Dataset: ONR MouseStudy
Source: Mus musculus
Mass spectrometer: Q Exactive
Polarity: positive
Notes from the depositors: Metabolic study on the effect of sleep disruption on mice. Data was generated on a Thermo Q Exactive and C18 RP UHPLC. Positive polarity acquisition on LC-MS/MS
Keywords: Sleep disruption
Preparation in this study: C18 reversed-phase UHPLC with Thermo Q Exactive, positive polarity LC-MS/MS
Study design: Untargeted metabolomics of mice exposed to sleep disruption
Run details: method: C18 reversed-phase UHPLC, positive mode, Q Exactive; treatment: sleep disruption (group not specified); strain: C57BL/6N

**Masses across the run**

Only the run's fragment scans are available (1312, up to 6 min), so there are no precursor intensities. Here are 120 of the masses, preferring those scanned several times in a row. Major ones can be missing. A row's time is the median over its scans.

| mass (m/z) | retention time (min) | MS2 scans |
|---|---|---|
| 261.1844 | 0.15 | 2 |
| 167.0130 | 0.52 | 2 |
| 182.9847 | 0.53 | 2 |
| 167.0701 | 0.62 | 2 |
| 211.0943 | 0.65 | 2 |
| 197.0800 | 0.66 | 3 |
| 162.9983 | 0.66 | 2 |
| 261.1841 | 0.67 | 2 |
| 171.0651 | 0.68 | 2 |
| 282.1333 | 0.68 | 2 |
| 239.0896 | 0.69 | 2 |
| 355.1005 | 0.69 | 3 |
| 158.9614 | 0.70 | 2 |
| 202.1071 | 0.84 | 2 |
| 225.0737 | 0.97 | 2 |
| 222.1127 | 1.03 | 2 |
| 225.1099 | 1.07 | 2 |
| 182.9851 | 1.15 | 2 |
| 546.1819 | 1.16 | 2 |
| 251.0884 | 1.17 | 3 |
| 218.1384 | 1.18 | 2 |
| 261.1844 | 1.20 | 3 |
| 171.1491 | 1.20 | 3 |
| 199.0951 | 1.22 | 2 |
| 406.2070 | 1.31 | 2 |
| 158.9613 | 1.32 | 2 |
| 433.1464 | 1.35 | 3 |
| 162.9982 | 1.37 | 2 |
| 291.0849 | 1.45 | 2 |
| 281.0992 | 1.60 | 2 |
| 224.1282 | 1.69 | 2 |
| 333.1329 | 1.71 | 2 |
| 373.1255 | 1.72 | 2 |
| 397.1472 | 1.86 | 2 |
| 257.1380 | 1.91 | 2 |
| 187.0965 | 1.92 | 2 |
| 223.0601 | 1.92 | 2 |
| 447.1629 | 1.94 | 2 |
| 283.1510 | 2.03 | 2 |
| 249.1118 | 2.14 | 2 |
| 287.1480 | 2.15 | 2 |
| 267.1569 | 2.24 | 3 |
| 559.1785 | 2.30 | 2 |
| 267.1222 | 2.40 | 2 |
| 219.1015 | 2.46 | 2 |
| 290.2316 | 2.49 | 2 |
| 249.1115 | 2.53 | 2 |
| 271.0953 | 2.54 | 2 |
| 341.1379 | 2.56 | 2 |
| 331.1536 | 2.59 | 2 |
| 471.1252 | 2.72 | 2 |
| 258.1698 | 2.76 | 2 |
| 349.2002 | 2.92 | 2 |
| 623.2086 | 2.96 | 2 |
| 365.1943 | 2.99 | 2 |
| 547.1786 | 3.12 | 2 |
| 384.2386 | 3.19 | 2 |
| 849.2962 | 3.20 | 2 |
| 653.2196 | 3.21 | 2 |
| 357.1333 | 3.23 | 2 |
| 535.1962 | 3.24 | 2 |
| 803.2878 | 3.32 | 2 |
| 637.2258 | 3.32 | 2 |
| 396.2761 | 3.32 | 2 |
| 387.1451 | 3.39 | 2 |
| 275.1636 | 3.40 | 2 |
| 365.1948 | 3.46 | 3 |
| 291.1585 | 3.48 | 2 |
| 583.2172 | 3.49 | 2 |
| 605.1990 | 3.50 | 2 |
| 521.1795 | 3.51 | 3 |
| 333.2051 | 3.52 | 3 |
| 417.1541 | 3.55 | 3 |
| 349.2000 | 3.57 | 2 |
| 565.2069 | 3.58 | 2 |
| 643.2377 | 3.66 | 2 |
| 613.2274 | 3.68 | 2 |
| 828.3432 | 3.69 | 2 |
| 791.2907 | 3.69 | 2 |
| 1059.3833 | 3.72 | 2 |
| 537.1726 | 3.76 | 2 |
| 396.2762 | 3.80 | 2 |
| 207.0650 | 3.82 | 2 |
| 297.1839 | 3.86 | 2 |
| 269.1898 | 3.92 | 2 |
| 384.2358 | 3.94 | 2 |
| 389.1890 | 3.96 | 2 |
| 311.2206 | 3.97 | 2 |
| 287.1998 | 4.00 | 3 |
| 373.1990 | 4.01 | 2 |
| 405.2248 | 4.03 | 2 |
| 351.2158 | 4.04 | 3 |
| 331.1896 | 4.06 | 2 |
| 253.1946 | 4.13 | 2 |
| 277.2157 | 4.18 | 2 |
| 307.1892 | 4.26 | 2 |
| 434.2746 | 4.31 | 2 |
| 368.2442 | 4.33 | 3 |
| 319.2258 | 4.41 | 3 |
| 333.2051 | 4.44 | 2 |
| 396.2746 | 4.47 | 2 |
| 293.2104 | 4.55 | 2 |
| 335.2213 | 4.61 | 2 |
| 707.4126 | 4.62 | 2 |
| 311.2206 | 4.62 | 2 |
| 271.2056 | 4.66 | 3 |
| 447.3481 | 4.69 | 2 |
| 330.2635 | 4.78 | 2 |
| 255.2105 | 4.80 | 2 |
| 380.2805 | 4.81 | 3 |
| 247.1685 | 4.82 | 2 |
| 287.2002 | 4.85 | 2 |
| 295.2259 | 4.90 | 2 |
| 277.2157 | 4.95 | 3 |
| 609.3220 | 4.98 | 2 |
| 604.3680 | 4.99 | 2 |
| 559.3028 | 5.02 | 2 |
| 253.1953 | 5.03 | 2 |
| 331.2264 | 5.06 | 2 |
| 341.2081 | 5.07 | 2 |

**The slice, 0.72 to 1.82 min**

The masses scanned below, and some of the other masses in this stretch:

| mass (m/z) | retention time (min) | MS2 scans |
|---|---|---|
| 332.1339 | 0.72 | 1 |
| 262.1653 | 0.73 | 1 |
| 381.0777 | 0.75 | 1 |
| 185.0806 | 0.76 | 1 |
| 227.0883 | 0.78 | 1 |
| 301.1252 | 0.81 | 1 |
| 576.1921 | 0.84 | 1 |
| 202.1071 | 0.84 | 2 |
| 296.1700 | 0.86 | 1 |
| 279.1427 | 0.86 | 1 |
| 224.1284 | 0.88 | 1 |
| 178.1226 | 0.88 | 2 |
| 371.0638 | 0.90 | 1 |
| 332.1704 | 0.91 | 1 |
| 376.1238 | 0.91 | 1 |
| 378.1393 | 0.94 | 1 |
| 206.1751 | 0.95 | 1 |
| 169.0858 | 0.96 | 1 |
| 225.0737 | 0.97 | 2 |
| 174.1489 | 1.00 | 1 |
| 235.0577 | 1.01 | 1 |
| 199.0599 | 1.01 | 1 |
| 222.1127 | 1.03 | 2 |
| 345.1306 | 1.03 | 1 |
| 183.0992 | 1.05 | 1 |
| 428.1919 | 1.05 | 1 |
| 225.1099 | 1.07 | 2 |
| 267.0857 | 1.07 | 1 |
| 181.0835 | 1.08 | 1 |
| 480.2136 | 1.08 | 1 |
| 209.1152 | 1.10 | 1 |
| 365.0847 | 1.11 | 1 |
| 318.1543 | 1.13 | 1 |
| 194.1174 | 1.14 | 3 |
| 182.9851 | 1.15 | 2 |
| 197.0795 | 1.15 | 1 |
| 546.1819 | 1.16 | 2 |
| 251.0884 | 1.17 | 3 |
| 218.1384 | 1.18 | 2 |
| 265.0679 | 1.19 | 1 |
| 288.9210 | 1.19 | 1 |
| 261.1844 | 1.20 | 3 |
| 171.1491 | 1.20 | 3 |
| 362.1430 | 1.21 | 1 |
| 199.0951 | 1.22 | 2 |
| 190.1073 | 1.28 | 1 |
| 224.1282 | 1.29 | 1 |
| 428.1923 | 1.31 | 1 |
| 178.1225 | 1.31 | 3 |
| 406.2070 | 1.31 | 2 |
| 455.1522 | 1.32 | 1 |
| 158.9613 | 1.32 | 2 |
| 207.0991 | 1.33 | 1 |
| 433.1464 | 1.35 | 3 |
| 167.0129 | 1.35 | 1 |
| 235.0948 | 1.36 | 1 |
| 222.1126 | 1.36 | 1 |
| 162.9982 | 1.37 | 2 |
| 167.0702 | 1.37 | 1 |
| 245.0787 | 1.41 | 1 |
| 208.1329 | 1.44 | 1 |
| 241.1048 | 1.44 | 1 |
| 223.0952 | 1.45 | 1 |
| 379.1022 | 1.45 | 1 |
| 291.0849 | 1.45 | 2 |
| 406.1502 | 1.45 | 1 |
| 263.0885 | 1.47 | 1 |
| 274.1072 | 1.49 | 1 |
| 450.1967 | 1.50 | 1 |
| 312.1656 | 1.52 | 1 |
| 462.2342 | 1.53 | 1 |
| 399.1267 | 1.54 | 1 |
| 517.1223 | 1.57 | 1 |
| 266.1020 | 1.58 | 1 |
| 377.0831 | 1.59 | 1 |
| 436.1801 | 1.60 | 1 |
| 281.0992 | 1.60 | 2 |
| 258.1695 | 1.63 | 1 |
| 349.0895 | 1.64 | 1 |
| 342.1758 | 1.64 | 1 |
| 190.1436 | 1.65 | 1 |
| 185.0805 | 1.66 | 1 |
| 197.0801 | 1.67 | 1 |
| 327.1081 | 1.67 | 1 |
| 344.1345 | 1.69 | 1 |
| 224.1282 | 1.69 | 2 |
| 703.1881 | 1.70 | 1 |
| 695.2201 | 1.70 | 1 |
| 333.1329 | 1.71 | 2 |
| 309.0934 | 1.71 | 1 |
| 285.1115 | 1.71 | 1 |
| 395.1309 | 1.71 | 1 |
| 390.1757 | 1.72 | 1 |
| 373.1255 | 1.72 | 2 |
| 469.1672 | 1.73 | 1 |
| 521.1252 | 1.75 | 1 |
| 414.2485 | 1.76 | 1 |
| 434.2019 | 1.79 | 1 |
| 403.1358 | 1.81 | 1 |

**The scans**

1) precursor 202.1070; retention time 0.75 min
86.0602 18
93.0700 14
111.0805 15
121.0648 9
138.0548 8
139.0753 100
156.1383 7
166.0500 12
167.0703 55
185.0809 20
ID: The ion is C9H16NO4+.
Annotated peaks: m/z 185.0809 C9H13O4+ | m/z 167.0703 C9H11O3+ | m/z 139.0753 C8H11O2+ | m/z 121.0648 C8H9O+ | m/z 111.0805 C7H11O+ | m/z 93.0700 C7H9+

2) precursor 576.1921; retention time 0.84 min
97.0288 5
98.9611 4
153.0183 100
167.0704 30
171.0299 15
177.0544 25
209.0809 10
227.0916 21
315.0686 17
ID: Ion formula probably C24H34NO15+.
Annotated peaks: m/z 227.0916 C11H15O5+ | m/z 209.0809 C11H13O4+ | m/z 177.0544 C10H9O3+ | m/z 167.0704 C9H11O3+ | m/z 153.0183 C7H5O4+ | m/z 97.0288 C5H5O2+

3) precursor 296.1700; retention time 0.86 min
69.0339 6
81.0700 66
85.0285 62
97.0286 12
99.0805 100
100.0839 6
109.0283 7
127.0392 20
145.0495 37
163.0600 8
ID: Likely formula C12H22O7 ([M+NH4]+, ion C12H26NO7+). Likely class: Organooxygen compounds.
Chance of each structure for C12H22O7 [M+NH4]+: 0.14 OCC1OC(OC2CCCCC2O)C(O)C(O)C1O (in silico) | 0.10 OCC1OC(OC2CCC(O)CC2)C(O)C(O)C1O | 0.76 none of these
Annotated peaks: m/z 163.0600 C6H11O5+ | m/z 145.0495 C6H9O4+ | m/z 127.0392 C6H7O3+ | m/z 109.0283 C6H5O2+ | m/z 99.0805 C6H11O+ | m/z 97.0286 C5H5O2+ | m/z 85.0285 C4H5O2+ | m/z 81.0700 C6H9+ | m/z 69.0339 C4H5O+

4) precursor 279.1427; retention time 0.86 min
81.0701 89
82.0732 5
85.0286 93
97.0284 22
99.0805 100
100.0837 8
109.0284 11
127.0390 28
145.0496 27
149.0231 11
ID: Comes out with scan 3, and the two masses fit one molecule, C12H22O7, as [M+NH4]+ there and [M+H]+ here. The ion is then C12H23O7+.
Chance of each structure for C12H22O7 [M+H]+: 0.14 OCC1OC(OC2CCC(O)CC2)C(O)C(O)C1O | 0.09 OCC1OC(OC2CCCCC2O)C(O)C(O)C1O (in silico) | 0.77 none of these
Annotated peaks: m/z 149.0231 C8H5O3+ | m/z 145.0496 C6H9O4+ | m/z 127.0390 C6H7O3+ | m/z 109.0284 C6H5O2+ | m/z 99.0805 C6H11O+ | m/z 97.0284 C5H5O2+ | m/z 85.0286 C4H5O2+ | m/z 81.0701 C6H9+

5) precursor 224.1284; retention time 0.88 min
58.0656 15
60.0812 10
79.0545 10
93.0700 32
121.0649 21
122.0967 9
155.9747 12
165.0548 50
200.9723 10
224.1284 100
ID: The ion is C12H18NO3+.
Annotated peaks: m/z 224.1284 precursor | m/z 165.0548 C9H9O3+ | m/z 122.0967 C8H12N+ | m/z 121.0649 C8H9O+ | m/z 93.0700 C7H9+ | m/z 79.0545 C6H7+ | m/z 60.0812 C3H10N+ | m/z 58.0656 C3H8N+

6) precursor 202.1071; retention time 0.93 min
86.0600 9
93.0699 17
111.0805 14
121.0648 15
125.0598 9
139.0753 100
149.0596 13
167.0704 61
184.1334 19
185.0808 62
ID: The ion is C9H16NO4+.
Annotated peaks: m/z 185.0808 C9H13O4+ | m/z 167.0704 C9H11O3+ | m/z 149.0596 C9H9O2+ | m/z 139.0753 C8H11O2+ | m/z 125.0598 C7H9O2+ | m/z 121.0648 C8H9O+ | m/z 111.0805 C7H11O+ | m/z 93.0699 C7H9+

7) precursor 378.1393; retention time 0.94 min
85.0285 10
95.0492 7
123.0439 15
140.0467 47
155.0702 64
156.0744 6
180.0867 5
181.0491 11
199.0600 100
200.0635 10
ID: [M+NH4]+ of C15H20O10: Glucosyringic acid, COc1cc(C(=O)O)cc(OC)c1OC1OC(CO)C(O)C(O)C1O, or an isomer much like it. Likely class: Tannins.
Chance of each structure for C15H20O10 [M+NH4]+: 0.40 Glucosyringic acid, COc1cc(C(=O)O)cc(OC)c1OC1OC(CO)C(O)C(O)C1O | 0.12 Benzoic acid + 1O, 2MeO, O-Hex, COc1cc(C(=O)OC2OC(CO)C(O)C(O)C2O)cc(OC)c1O | 0.48 none of these
Annotated peaks: m/z 199.0600 C9H11O5+ | m/z 181.0491 C9H9O4+ | m/z 180.0867 C6H14NO5+ | m/z 155.0702 C8H11O3+ | m/z 140.0467 C7H8O3+• | m/z 123.0439 C7H7O2+ | m/z 95.0492 C6H7O+ | m/z 85.0285 C4H5O2+

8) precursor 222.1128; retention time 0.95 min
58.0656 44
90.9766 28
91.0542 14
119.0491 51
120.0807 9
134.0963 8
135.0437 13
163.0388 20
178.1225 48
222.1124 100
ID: The ion is C12H16NO3+.
Chance of each structure for C12H16NO3 [M]+: 0.09 C[N+](C)(C)CC(=O)c1ccc(C(=O)O)cc1 (in silico) | 0.07 C[N+](C)(C)C(C(=O)O)C(=O)c1ccccc1 (in silico) | 0.84 none of these
Annotated peaks: m/z 222.1124 precursor | m/z 178.1225 C11H16NO+ | m/z 163.0388 C9H7O3+ | m/z 135.0437 C8H7O2+ | m/z 134.0963 C9H12N+ | m/z 120.0807 C8H10N+ | m/z 119.0491 C8H7O+ | m/z 91.0542 C7H7+ | m/z 58.0656 C3H8N+

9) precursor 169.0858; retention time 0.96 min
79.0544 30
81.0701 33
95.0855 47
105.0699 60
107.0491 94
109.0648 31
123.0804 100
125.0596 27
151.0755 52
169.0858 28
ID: Likely formula C9H12O3 ([M+H]+, ion C9H13O3+).
Chance of each structure for C9H12O3 [M+H]+: 0.06 Avellaneol, CC=CC=C(C=O)C(O)C(C)=O | 0.04 4-[(2S)-2-methyl-5-oxo-2H-furan-4-yl]butanal, CC1C=C(CCCC=O)C(=O)O1 | 0.90 none of these
Annotated peaks: m/z 169.0858 precursor | m/z 151.0755 C9H11O2+ | m/z 125.0596 C7H9O2+ | m/z 123.0804 C8H11O+ | m/z 109.0648 C7H9O+ | m/z 107.0491 C7H7O+ | m/z 105.0699 C8H9+ | m/z 95.0855 C7H11+ | m/z 81.0701 C6H9+ | m/z 79.0544 C6H7+

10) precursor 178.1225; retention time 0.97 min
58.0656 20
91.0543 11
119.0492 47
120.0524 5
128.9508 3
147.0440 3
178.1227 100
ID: The ion is C11H16NO+. Likely class: Benzene and substituted derivatives.
Chance of each structure for C11H16NO [M]+: 0.18 (3-formylphenyl)methyl-trimethylazanium, C[N+](C)(C)Cc1cccc(C=O)c1 | 0.18 (2-formylphenyl)methyl-trimethylazanium, C[N+](C)(C)Cc1ccccc1C=O | 0.16 trimethyl(phenacyl)azanium, C[N+](C)(C)CC(=O)c1ccccc1 | 0.04 (4-formylphenyl)methyl-trimethylazanium, C[N+](C)(C)Cc1ccc(C=O)cc1 | 0.44 none of these
Annotated peaks: m/z 178.1227 precursor | m/z 119.0492 C8H7O+ | m/z 91.0543 C7H7+ | m/z 58.0656 C3H8N+

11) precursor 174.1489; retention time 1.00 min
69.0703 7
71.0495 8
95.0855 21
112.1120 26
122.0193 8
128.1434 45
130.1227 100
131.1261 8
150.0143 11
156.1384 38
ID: Likely formula C9H19NO2 ([M+H]+, ion C9H20NO2+).
Annotated peaks: m/z 156.1384 C9H18NO+ | m/z 130.1227 C7H16NO+ | m/z 128.1434 C8H18N+ | m/z 112.1120 C7H14N+ | m/z 95.0855 C7H11+ | m/z 71.0495 C4H7O+ | m/z 69.0703 C5H9+

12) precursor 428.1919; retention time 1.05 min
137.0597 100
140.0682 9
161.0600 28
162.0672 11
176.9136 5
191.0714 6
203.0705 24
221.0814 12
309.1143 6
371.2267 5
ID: Likely formula C20H26O9 ([M+NH4]+, ion C20H30NO9+).
Chance of each structure for C20H26O9 [M+NH4]+: 0.49 COc1cc(C(O)C(CO)Oc2ccc(C(O)C(O)CO)cc2OC)ccc1O | 0.51 none of these
Annotated peaks: m/z 221.0814 C12H13O4+ | m/z 203.0705 C12H11O3+ | m/z 162.0672 C10H10O2+• | m/z 161.0600 C10H9O2+ | m/z 137.0597 C8H9O2+

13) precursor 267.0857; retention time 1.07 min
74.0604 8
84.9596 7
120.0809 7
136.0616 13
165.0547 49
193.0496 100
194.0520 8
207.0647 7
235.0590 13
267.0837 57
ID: Formula candidates: C13H15O6+ 0.82. Assuming C13H15O6+: assigned ions: 235.0590 C12H11O5+, 207.0647 C11H11O4+, 193.0496 C10H9O4+, 165.0547 C9H9O3+. Neutral losses: CH4O to 235.0590.

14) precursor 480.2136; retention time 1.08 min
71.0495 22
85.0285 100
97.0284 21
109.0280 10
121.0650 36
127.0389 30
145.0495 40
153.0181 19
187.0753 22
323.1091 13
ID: Low-mass fragments fit 121.0650 C8H9O+, 97.0284 C5H5O2+, 85.0285 C4H5O2+, 71.0495 C4H7O+.

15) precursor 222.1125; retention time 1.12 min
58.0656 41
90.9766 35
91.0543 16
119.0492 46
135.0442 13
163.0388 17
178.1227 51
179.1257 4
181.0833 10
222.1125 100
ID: The ion is C12H16NO3+.
Chance of each structure for C12H16NO3 [M]+: 0.09 C[N+](C)(C)CC(=O)c1ccc(C(=O)O)cc1 (in silico) | 0.07 C[N+](C)(C)C(C(=O)O)C(=O)c1ccccc1 (in silico) | 0.84 none of these
Annotated peaks: m/z 222.1125 precursor | m/z 178.1227 C11H16NO+ | m/z 163.0388 C9H7O3+ | m/z 135.0442 C8H7O2+ | m/z 119.0492 C8H7O+ | m/z 91.0543 C7H7+ | m/z 58.0656 C3H8N+

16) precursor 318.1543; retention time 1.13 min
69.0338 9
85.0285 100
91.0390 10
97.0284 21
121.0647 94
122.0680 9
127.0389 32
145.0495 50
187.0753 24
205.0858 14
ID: Level 2: Salidroside | C14H20O7 | [M+NH4]+ | OCC1OC(OCCc2ccc(O)cc2)C(O)C(O)C1O Could also be 2-[4-(2-hydroxyethyl)phenoxy]-6-(hydroxymethyl)oxane-3,4,5-triol (OCCc1ccc(OC2OC(CO)C(O)C(O)C2O)cc1). Class: Organooxygen compounds.
Annotated peaks: m/z 205.0858 C12H13O3+ | m/z 187.0753 C12H11O2+ | m/z 145.0495 C6H9O4+ | m/z 127.0389 C6H7O3+ | m/z 121.0647 C8H9O+ | m/z 97.0284 C5H5O2+ | m/z 91.0390 C3H7O3+ | m/z 85.0285 C4H5O2+ | m/z 69.0338 C4H5O+

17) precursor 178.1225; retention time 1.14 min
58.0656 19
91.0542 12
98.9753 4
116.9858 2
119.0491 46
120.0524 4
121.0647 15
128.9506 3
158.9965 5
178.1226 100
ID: The ion is C11H16NO+.
Chance of each structure for C11H16NO [M]+: 0.17 (3-formylphenyl)methyl-trimethylazanium, C[N+](C)(C)Cc1cccc(C=O)c1 | 0.17 (2-formylphenyl)methyl-trimethylazanium, C[N+](C)(C)Cc1ccccc1C=O | 0.16 trimethyl(phenacyl)azanium, C[N+](C)(C)CC(=O)c1ccccc1 | 0.04 (4-formylphenyl)methyl-trimethylazanium, C[N+](C)(C)Cc1ccc(C=O)cc1 | 0.46 none of these
Annotated peaks: m/z 178.1226 precursor | m/z 121.0647 C8H9O+ | m/z 119.0491 C8H7O+ | m/z 91.0542 C7H7+ | m/z 58.0656 C3H8N+

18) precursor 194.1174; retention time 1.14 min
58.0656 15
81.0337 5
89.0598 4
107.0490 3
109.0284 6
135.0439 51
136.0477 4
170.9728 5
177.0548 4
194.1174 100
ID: The ion is C11H16NO2+.
Annotated peaks: m/z 194.1174 precursor | m/z 135.0439 C8H7O2+ | m/z 109.0284 C6H5O2+ | m/z 107.0490 C7H7O+ | m/z 81.0337 C5H5O+ | m/z 58.0656 C3H8N+

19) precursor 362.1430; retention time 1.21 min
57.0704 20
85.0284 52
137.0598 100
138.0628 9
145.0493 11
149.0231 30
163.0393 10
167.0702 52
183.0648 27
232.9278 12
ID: Ion formula probably C15H24NO9+.
Annotated peaks: m/z 183.0648 C9H11O4+ | m/z 167.0702 C9H11O3+ | m/z 163.0393 C9H7O3+ | m/z 149.0231 C8H5O3+ | m/z 145.0493 C6H9O4+ | m/z 137.0598 C8H9O2+ | m/z 85.0284 C4H5O2+ | m/z 57.0704 C4H9+

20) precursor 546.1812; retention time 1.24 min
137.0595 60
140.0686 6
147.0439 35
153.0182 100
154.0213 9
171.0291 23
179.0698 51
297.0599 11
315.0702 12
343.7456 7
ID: Likely formula C23H28O14 ([M+NH4]+, ion C23H32NO14+).
Chance of each structure for C23H28O14 [M+NH4]+: 0.19 Debenzoylgalloylpaeoniflorin, CC12CC3(O)OC(O1)C1(CO)C3CC21OC1OC(COC(=O)c2cc(O)c(O)c(O)c2)C(O)C(O)C1O | 0.13 COc1cc(C(O)C(CO)OC2OC(COC(=O)c3cc(O)c(O)c(O)c3)C(O)C(O)C2O)ccc1O | 0.06 COc1ccc(C(O)C(O)CO)cc1OC1OC(COC(=O)c2cc(O)c(O)c(O)c2)C(O)C(O)C1O | 0.05 CC12CC(O)C3CC1(OC1OC(COC(=O)c4cc(O)c(O)c(O)c4)C(O)C(O)C1O)C3(CO)C(=O)O2 | 0.04 COc1cc(C(O)C(O)CO)ccc1OC1OC(COC(=O)c2cc(O)c(O)c(O)c2)C(O)C(O)C1O (in silico) | 0.53 none of these
Annotated peaks: m/z 315.0702 C13H15O9+ | m/z 297.0599 C13H13O8+ | m/z 179.0698 C10H11O3+ | m/z 171.0291 C7H7O5+ | m/z 153.0182 C7H5O4+ | m/z 147.0439 C9H7O2+ | m/z 137.0595 C8H9O2+

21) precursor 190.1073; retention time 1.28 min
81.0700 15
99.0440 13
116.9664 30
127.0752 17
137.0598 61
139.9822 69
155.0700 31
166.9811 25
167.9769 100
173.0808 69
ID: Likely formula C8H12O4 ([M+NH4]+, ion C8H16NO4+).

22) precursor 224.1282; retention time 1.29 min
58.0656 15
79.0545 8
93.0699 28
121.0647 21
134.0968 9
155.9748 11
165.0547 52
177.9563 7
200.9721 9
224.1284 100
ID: The ion is C12H18NO3+.
Annotated peaks: m/z 224.1284 precursor | m/z 165.0547 C9H9O3+ | m/z 134.0968 C9H12N+ | m/z 121.0647 C8H9O+ | m/z 93.0699 C7H9+ | m/z 79.0545 C6H7+ | m/z 58.0656 C3H8N+

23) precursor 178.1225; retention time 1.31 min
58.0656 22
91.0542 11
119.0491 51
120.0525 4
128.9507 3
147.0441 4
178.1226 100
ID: The ion is C11H16NO+.
Chance of each structure for C11H16NO [M]+: 0.18 (3-formylphenyl)methyl-trimethylazanium, C[N+](C)(C)Cc1cccc(C=O)c1 | 0.18 (2-formylphenyl)methyl-trimethylazanium, C[N+](C)(C)Cc1ccccc1C=O | 0.16 trimethyl(phenacyl)azanium, C[N+](C)(C)CC(=O)c1ccccc1 | 0.04 (4-formylphenyl)methyl-trimethylazanium, C[N+](C)(C)Cc1ccc(C=O)cc1 | 0.44 none of these
Annotated peaks: m/z 178.1226 precursor | m/z 119.0491 C8H7O+ | m/z 91.0542 C7H7+ | m/z 58.0656 C3H8N+

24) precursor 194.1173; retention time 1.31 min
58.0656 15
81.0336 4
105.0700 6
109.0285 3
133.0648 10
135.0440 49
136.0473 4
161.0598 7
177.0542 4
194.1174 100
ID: The ion is C11H16NO2+.
Annotated peaks: m/z 194.1174 precursor | m/z 135.0440 C8H7O2+ | m/z 133.0648 C9H9O+ | m/z 109.0285 C6H5O2+ | m/z 105.0700 C8H9+ | m/z 81.0336 C5H5O+

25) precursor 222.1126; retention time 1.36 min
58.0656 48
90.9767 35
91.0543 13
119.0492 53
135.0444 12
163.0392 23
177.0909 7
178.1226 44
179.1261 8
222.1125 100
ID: The ion is C12H16NO3+.
Chance of each structure for C12H16NO3 [M]+: 0.09 C[N+](C)(C)CC(=O)c1ccc(C(=O)O)cc1 (in silico) | 0.07 C[N+](C)(C)C(C(=O)O)C(=O)c1ccccc1 (in silico) | 0.84 none of these
Annotated peaks: m/z 222.1125 precursor | m/z 178.1226 C11H16NO+ | m/z 177.0909 C11H13O2+ | m/z 163.0392 C9H7O3+ | m/z 135.0444 C8H7O2+ | m/z 119.0492 C8H7O+ | m/z 91.0543 C7H7+ | m/z 58.0656 C3H8N+

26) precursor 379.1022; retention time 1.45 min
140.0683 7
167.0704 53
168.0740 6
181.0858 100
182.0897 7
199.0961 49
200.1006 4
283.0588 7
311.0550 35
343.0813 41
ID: Likely formula C18H18O9 ([M+H]+, ion C18H19O9+). This scan alone may not settle the call.
Annotated peaks: m/z 343.0813 C18H15O7+ | m/z 311.0550 C17H11O6+ | m/z 283.0588 C16H11O5+ | m/z 199.0961 C10H15O4+ | m/z 181.0858 C10H13O3+ | m/z 167.0704 C9H11O3+

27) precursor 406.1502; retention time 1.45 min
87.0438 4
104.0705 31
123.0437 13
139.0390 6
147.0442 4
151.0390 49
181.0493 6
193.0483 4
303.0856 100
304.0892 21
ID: Likely formula C20H23NO8 ([M+H]+, ion C20H24NO8+). Likely class: Flavonoids.
Chance of each structure for C20H23NO8 [M+H]+: 0.20 O=C(O)CCCNCc1c(O)cc(O)c2c1OC(c1ccc(O)c(O)c1)C(O)C2 (in silico) | 0.80 none of these
Annotated peaks: m/z 303.0856 C16H15O6+ | m/z 181.0493 C9H9O4+ | m/z 151.0390 C8H7O3+ | m/z 147.0442 C9H7O2+ | m/z 139.0390 C7H7O3+ | m/z 123.0437 C7H7O2+ | m/z 104.0705 C4H10NO2+ | m/z 87.0438 C4H7O2+

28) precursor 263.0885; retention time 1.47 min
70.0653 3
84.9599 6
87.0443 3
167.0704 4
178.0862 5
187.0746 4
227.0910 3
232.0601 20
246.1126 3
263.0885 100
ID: Low-mass fragments fit 87.0443 C4H7O2+, 70.0653 C4H8N+. Often a marker: 70.0653 (proline immonium); isomers are possible.

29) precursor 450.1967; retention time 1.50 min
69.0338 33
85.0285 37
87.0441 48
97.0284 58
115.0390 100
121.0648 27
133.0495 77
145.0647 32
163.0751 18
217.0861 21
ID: [M+NH4]+ of C19H28O11: osmanthuside H, OCC1(O)COC(OCC2OC(OCCc3ccc(O)cc3)C(O)C(O)C2O)C1O, or an isomer much like it. Likely class: Phenols.
Annotated peaks: m/z 217.0861 C13H13O3+ | m/z 163.0751 C10H11O2+ | m/z 145.0647 C10H9O+ | m/z 133.0495 C5H9O4+ | m/z 121.0648 C8H9O+ | m/z 115.0390 C5H7O3+ | m/z 97.0284 C5H5O2+ | m/z 87.0441 C4H7O2+ | m/z 85.0285 C4H5O2+ | m/z 69.0338 C4H5O+

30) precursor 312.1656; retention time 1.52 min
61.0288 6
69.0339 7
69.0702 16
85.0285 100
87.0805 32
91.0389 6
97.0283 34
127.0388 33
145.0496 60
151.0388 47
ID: Likely formula C12H22O8 ([M+NH4]+, ion C12H26NO8+).
Annotated peaks: m/z 151.0388 C8H7O3+ | m/z 145.0496 C6H9O4+ | m/z 127.0388 C6H7O3+ | m/z 97.0283 C5H5O2+ | m/z 91.0389 C3H7O3+ | m/z 87.0805 C5H11O+ | m/z 85.0285 C4H5O2+ | m/z 69.0702 C5H9+ | m/z 69.0339 C4H5O+ | m/z 61.0288 C2H5O2+

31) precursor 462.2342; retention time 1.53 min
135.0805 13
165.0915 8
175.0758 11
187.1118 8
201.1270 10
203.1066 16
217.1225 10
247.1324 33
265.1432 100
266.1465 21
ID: Likely formula C21H32O10 ([M+NH4]+, ion C21H36NO10+). Likely class: Prenol lipids.
Chance of each structure for C21H32O10 [M+NH4]+: 0.28 dihydrophaseic acid 4-O-glucoside, CC(C=CC1(O)C2(C)COC1(C)CC(OC1OC(CO)C(O)C(O)C1O)C2)=CC(=O)O | 0.05 CC1C2(OC3OC(CO)C(O)C(O)C3O)CC34CC(=O)OC3(CC(O)C4C)C1(C)CO2 | 0.67 none of these
Annotated peaks: m/z 265.1432 C15H21O4+ | m/z 247.1324 C15H19O3+ | m/z 217.1225 C14H17O2+ | m/z 203.1066 C13H15O2+ | m/z 201.1270 C14H17O+ | m/z 187.1118 C13H15O+ | m/z 175.0758 C11H11O2+ | m/z 165.0915 C10H13O2+ | m/z 135.0805 C9H11O+

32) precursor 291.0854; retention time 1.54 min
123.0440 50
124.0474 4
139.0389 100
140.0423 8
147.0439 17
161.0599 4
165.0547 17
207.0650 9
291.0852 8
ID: Neutral formula C15H14O6 ([M+H]+); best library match epicatechin, SMILES c1(O)ccc(C2Oc3cc(O)cc(O)c3CC2O)cc1O. The isomer 3`,4,4`,5,7-Pentahydroxyflavan (Oc1cc(O)c2c(c1)OC(c1ccc(O)c(O)c1)CC2O) fits about as well. Compound class: Phenylpropanoids and polyketides > Flavonoids.
Annotated peaks: m/z 291.0852 precursor | m/z 207.0650 C11H11O4+ | m/z 165.0547 C9H9O3+ | m/z 161.0599 C10H9O2+ | m/z 147.0439 C9H7O2+ | m/z 139.0389 C7H7O3+ | m/z 123.0440 C7H7O2+

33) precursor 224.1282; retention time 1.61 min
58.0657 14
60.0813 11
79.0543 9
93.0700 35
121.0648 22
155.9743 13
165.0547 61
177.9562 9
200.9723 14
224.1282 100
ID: The ion is C12H18NO3+.
Annotated peaks: m/z 224.1282 precursor | m/z 165.0547 C9H9O3+ | m/z 121.0648 C8H9O+ | m/z 93.0700 C7H9+ | m/z 79.0543 C6H7+ | m/z 60.0813 C3H10N+ | m/z 58.0657 C3H8N+

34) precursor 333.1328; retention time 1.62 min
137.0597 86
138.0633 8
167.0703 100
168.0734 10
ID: The ion is C18H21O6+.
Annotated peaks: m/z 167.0703 C9H11O3+ | m/z 137.0597 C8H9O2+

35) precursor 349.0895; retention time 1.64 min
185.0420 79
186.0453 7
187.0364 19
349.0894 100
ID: Likely formula C15H18O8 ([M+Na]+, ion C15H18NaO8+).
Chance of each structure for C15H18O8 [M+Na]+: 0.08 O=C(C=Cc1ccccc1O)OC1OC(CO)C(O)C(O)C1O | 0.05 O=C(O)C=Cc1ccccc1OC1OC(CO)C(O)C(O)C1O | 0.05 O=C(O)C=Cc1ccc(OC2OC(CO)C(O)C(O)C2O)cc1 | 0.05 Coumaroyl Hexoside, O=C(C=Cc1ccc(O)cc1)OC1OC(CO)C(O)C(O)C1O | 0.77 none of these
Annotated peaks: m/z 349.0894 precursor | m/z 187.0364 C9H8NaO3+ | m/z 185.0420 C6H10NaO5+

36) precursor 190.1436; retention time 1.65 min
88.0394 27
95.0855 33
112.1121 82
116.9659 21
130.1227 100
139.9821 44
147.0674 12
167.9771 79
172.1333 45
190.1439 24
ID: Likely formula C9H19NO3 ([M+H]+, ion C9H20NO3+). Likely class: Carboxylic acids and derivatives.
Chance of each structure for C9H19NO3 [M+H]+: 0.13 CCCCCC(O)C(N)CC(=O)O (in silico) | 0.87 none of these
Annotated peaks: m/z 190.1439 precursor | m/z 172.1333 C9H18NO2+ | m/z 130.1227 C7H16NO+ | m/z 112.1121 C7H14N+ | m/z 95.0855 C7H11+ | m/z 88.0394 C3H6NO2+

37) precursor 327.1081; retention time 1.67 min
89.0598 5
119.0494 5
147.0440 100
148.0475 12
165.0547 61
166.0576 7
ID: Comes out with scan 35, and the two masses fit one molecule, C15H18O8, as [M+Na]+ there and [M+H]+ here. Likely Coumaroyl Hexoside, O=C(C=Cc1ccc(O)cc1)OC1OC(CO)C(O)C(O)C1O or a close isomer (C15H18O8, [M+H]+). Likely class: Cinnamic acids and derivatives.
Chance of each structure for C15H18O8 [M+H]+: 0.33 Coumaroyl Hexoside, O=C(C=Cc1ccc(O)cc1)OC1OC(CO)C(O)C(O)C1O | 0.07 O=C(O)C=Cc1ccc(OC2OC(CO)C(O)C(O)C2O)cc1 | 0.04 O=C(C=Cc1ccccc1O)OC1OC(CO)C(O)C(O)C1O | 0.03 O=C(C=Cc1ccc(O)cc1)OCC1OC(O)C(O)C(O)C1O | 0.03 O=c1ccc2c(o1)CC(OC1OC(CO)C(O)C(O)C1O)C=C2 | 0.50 none of these
Annotated peaks: m/z 165.0547 C9H9O3+ | m/z 147.0440 C9H7O2+ | m/z 119.0494 C8H7O+ | m/z 89.0598 C4H9O2+

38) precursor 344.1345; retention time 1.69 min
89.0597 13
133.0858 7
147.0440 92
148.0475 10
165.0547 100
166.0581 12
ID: Appears at about the same time as scan 37, and together they fit one molecule, C15H18O8, as [M+H]+ there and [M+NH4]+ here. So this ion is probably C15H22NO8+.
Annotated peaks: m/z 165.0547 C9H9O3+ | m/z 147.0440 C9H7O2+ | m/z 133.0858 C6H13O3+ | m/z 89.0597 C4H9O2+

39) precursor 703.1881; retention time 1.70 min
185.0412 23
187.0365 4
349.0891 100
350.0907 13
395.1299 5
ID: Likely formula C31H36O17 ([M+Na]+, ion C31H36NaO17+).
Annotated peaks: m/z 395.1299 C17H24NaO9+ | m/z 349.0891 C15H18NaO8+ | m/z 187.0365 C9H8NaO3+ | m/z 185.0412 C6H10NaO5+

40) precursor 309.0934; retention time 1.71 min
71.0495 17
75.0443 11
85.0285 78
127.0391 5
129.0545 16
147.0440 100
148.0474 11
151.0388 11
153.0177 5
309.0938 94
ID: Likely formula C13H18O7 ([M+Na]+, ion C13H18NaO7+).
Annotated peaks: m/z 309.0938 precursor | m/z 153.0177 C7H5O4+ | m/z 151.0388 C8H7O3+ | m/z 147.0440 C9H7O2+ | m/z 129.0545 C6H9O3+ | m/z 127.0391 C6H7O3+ | m/z 85.0285 C4H5O2+ | m/z 75.0443 C3H7O2+ | m/z 71.0495 C4H7O+

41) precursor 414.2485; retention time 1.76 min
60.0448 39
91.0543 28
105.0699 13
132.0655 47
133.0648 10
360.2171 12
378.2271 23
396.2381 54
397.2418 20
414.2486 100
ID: Tentatively OCC1NC(C(O)CCCCCCC(O)C(O)c2ccccc2)C(O)C(O)C1O or a related isomer (C21H35NO7, [M+H]+).
Annotated peaks: m/z 414.2486 precursor | m/z 396.2381 C21H34NO6+ | m/z 378.2271 C21H32NO5+ | m/z 360.2171 C21H30NO4+ | m/z 133.0648 C9H9O+ | m/z 132.0655 C5H10NO3+ | m/z 105.0699 C8H9+ | m/z 91.0543 C7H7+ | m/z 60.0448 C2H6NO+

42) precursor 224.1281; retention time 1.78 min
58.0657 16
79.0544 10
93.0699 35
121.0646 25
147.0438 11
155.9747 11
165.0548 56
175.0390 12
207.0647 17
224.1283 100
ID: The ion is C12H18NO3+.
Annotated peaks: m/z 224.1283 precursor | m/z 165.0548 C9H9O3+ | m/z 147.0438 C9H7O2+ | m/z 121.0646 C8H9O+ | m/z 93.0699 C7H9+ | m/z 79.0544 C6H7+ | m/z 58.0657 C3H8N+

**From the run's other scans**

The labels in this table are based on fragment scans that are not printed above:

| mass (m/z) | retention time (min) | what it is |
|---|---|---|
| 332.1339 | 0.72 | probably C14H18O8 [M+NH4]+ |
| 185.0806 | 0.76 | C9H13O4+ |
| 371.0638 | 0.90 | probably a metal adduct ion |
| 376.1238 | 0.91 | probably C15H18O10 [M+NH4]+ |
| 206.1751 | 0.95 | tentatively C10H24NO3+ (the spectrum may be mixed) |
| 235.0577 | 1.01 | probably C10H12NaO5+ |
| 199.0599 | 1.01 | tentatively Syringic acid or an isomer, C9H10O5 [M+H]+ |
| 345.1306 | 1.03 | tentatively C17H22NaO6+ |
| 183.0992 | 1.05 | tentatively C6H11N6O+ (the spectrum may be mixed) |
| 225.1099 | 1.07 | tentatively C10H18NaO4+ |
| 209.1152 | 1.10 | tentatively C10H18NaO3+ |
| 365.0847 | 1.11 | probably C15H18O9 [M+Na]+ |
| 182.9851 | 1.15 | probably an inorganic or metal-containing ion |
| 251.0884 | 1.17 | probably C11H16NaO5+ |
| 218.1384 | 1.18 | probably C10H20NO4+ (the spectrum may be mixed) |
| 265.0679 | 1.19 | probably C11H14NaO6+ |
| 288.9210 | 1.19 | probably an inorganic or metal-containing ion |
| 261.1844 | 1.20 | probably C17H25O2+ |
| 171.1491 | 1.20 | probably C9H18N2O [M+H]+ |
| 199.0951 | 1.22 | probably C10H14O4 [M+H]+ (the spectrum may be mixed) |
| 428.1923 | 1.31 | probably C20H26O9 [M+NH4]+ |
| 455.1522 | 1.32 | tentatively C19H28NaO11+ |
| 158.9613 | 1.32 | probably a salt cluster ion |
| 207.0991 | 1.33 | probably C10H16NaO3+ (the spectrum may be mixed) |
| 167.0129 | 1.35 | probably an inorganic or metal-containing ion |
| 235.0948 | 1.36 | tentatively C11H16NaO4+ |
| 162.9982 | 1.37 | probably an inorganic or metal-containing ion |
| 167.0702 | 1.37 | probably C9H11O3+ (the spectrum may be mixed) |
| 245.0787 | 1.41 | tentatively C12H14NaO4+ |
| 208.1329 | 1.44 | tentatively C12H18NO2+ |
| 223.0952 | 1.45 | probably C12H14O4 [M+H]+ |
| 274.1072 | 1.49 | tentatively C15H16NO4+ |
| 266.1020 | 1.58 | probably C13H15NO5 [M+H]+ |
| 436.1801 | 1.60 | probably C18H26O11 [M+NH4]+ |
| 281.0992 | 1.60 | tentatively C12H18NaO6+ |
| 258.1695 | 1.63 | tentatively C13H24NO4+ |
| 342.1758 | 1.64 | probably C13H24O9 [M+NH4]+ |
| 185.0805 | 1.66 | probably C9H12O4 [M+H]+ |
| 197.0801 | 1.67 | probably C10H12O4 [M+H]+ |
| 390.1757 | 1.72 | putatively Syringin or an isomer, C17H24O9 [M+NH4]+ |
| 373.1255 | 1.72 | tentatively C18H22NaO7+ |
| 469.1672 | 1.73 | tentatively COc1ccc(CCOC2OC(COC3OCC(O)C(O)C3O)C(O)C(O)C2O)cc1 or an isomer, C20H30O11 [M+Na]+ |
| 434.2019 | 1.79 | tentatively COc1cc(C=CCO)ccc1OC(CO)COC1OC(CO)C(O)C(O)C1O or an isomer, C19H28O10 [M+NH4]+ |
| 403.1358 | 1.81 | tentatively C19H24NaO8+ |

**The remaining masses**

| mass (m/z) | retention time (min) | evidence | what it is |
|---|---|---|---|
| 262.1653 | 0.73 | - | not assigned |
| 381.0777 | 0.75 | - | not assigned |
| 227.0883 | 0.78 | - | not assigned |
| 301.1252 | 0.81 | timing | probably [M+Na]+ of the molecule that gives 279.1427 (C12H22O7) |
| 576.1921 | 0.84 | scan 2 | tentatively C24H34NO15+ |
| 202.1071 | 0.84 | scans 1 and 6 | C9H16NO4+ |
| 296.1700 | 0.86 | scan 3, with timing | probably [M+NH4]+ of the molecule that gives 279.1427 (C12H22O7) |
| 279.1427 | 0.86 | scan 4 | probably C12H22O7 [M+H]+ |
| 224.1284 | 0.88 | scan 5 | C12H18NO3+ |
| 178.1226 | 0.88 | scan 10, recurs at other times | C11H16NO+ (perhaps background, or a peak's tail) |
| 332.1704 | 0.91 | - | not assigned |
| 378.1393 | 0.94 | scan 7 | Glucosyringic acid or an isomer, C15H20O10 [M+NH4]+ |
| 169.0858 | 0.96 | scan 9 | probably C9H12O3 [M+H]+ |
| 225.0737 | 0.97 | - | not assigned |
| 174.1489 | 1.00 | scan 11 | probably C9H19NO2 [M+H]+ |
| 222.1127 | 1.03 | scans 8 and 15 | C12H16NO3+ |
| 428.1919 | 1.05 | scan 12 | probably C20H26O9 [M+NH4]+ |
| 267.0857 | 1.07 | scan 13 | not assigned |
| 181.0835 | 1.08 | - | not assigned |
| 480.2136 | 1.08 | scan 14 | not assigned |
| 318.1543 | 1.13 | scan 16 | putatively Salidroside or an isomer, C14H20O7 [M+NH4]+ |
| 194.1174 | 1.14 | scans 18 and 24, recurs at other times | C11H16NO2+ (perhaps background, or a peak's tail) |
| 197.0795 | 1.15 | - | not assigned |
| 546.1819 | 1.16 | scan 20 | probably C23H28O14 [M+NH4]+ |
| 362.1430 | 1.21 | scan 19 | tentatively C15H24NO9+ |
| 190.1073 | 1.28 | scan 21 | probably C8H12O4 [M+NH4]+ |
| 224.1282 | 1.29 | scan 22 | C12H18NO3+ |
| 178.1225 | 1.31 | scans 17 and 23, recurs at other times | C11H16NO+ (perhaps background, or a peak's tail) |
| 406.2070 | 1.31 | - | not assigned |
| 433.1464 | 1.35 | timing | probably [M+Na]+ of the molecule that gives 428.1923 (C20H26O9) |
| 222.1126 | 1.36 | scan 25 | C12H16NO3+ |
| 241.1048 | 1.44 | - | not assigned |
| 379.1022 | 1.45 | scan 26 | probably C18H18O9 [M+H]+ |
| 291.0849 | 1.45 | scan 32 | putatively epicatechin or an isomer, C15H14O6 [M+H]+ |
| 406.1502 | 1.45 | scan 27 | probably C20H23NO8 [M+H]+ |
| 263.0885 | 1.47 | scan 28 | not assigned |
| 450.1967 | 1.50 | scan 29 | osmanthuside H or an isomer, C19H28O11 [M+NH4]+ |
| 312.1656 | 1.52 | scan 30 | probably C12H22O8 [M+NH4]+ |
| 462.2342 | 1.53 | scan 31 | probably C21H32O10 [M+NH4]+ |
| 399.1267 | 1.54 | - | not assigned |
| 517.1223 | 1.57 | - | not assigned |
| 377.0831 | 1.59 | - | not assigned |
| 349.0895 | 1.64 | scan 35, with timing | probably [M+Na]+ of the molecule that gives 327.1081 (likely Coumaroyl Hexoside or an isomer) |
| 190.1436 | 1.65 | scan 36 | probably C9H19NO3 [M+H]+ |
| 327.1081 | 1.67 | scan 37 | likely Coumaroyl Hexoside or an isomer, C15H18O8 [M+H]+ |
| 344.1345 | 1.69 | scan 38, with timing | probably [M+NH4]+ of the molecule that gives 327.1081 (likely Coumaroyl Hexoside or an isomer) |
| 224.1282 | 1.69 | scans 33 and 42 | C12H18NO3+ |
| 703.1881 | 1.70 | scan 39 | probably C31H36O17 [M+Na]+ |
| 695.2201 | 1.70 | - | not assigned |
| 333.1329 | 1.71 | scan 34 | C18H21O6+ |
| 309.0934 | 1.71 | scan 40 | probably C13H18O7 [M+Na]+ |
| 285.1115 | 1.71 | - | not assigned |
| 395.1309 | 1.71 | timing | probably [M+Na]+ of the molecule that gives 390.1757 (putatively Syringin or an isomer) |
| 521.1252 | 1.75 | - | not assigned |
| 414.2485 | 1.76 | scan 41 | tentatively OCC1NC(C(O)CCCCCCC(O)C(O)c2ccccc2)C(O)C(O)C1O or an isomer, C21H35NO7 [M+H]+ |

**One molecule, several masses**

- At 0.86 min, 3 masses probably come from one molecule, C12H22O7: 279.1427 [M+H]+, 301.1252 [M+Na]+ and 296.1700 [M+NH4]+.
- At 1.31 min, 2 masses probably come from one molecule, C20H26O9: 428.1923 [M+NH4]+ and 433.1464 [M+Na]+.
- At 1.67 min, 3 masses probably come from one molecule, likely Coumaroyl Hexoside or an isomer (C15H18O8): 327.1081 [M+H]+, 349.0895 [M+Na]+ and 344.1345 [M+NH4]+.
- At 1.72 min, 2 masses probably come from one molecule, putatively Syringin or an isomer (C17H24O9): 390.1757 [M+NH4]+ and 395.1309 [M+Na]+.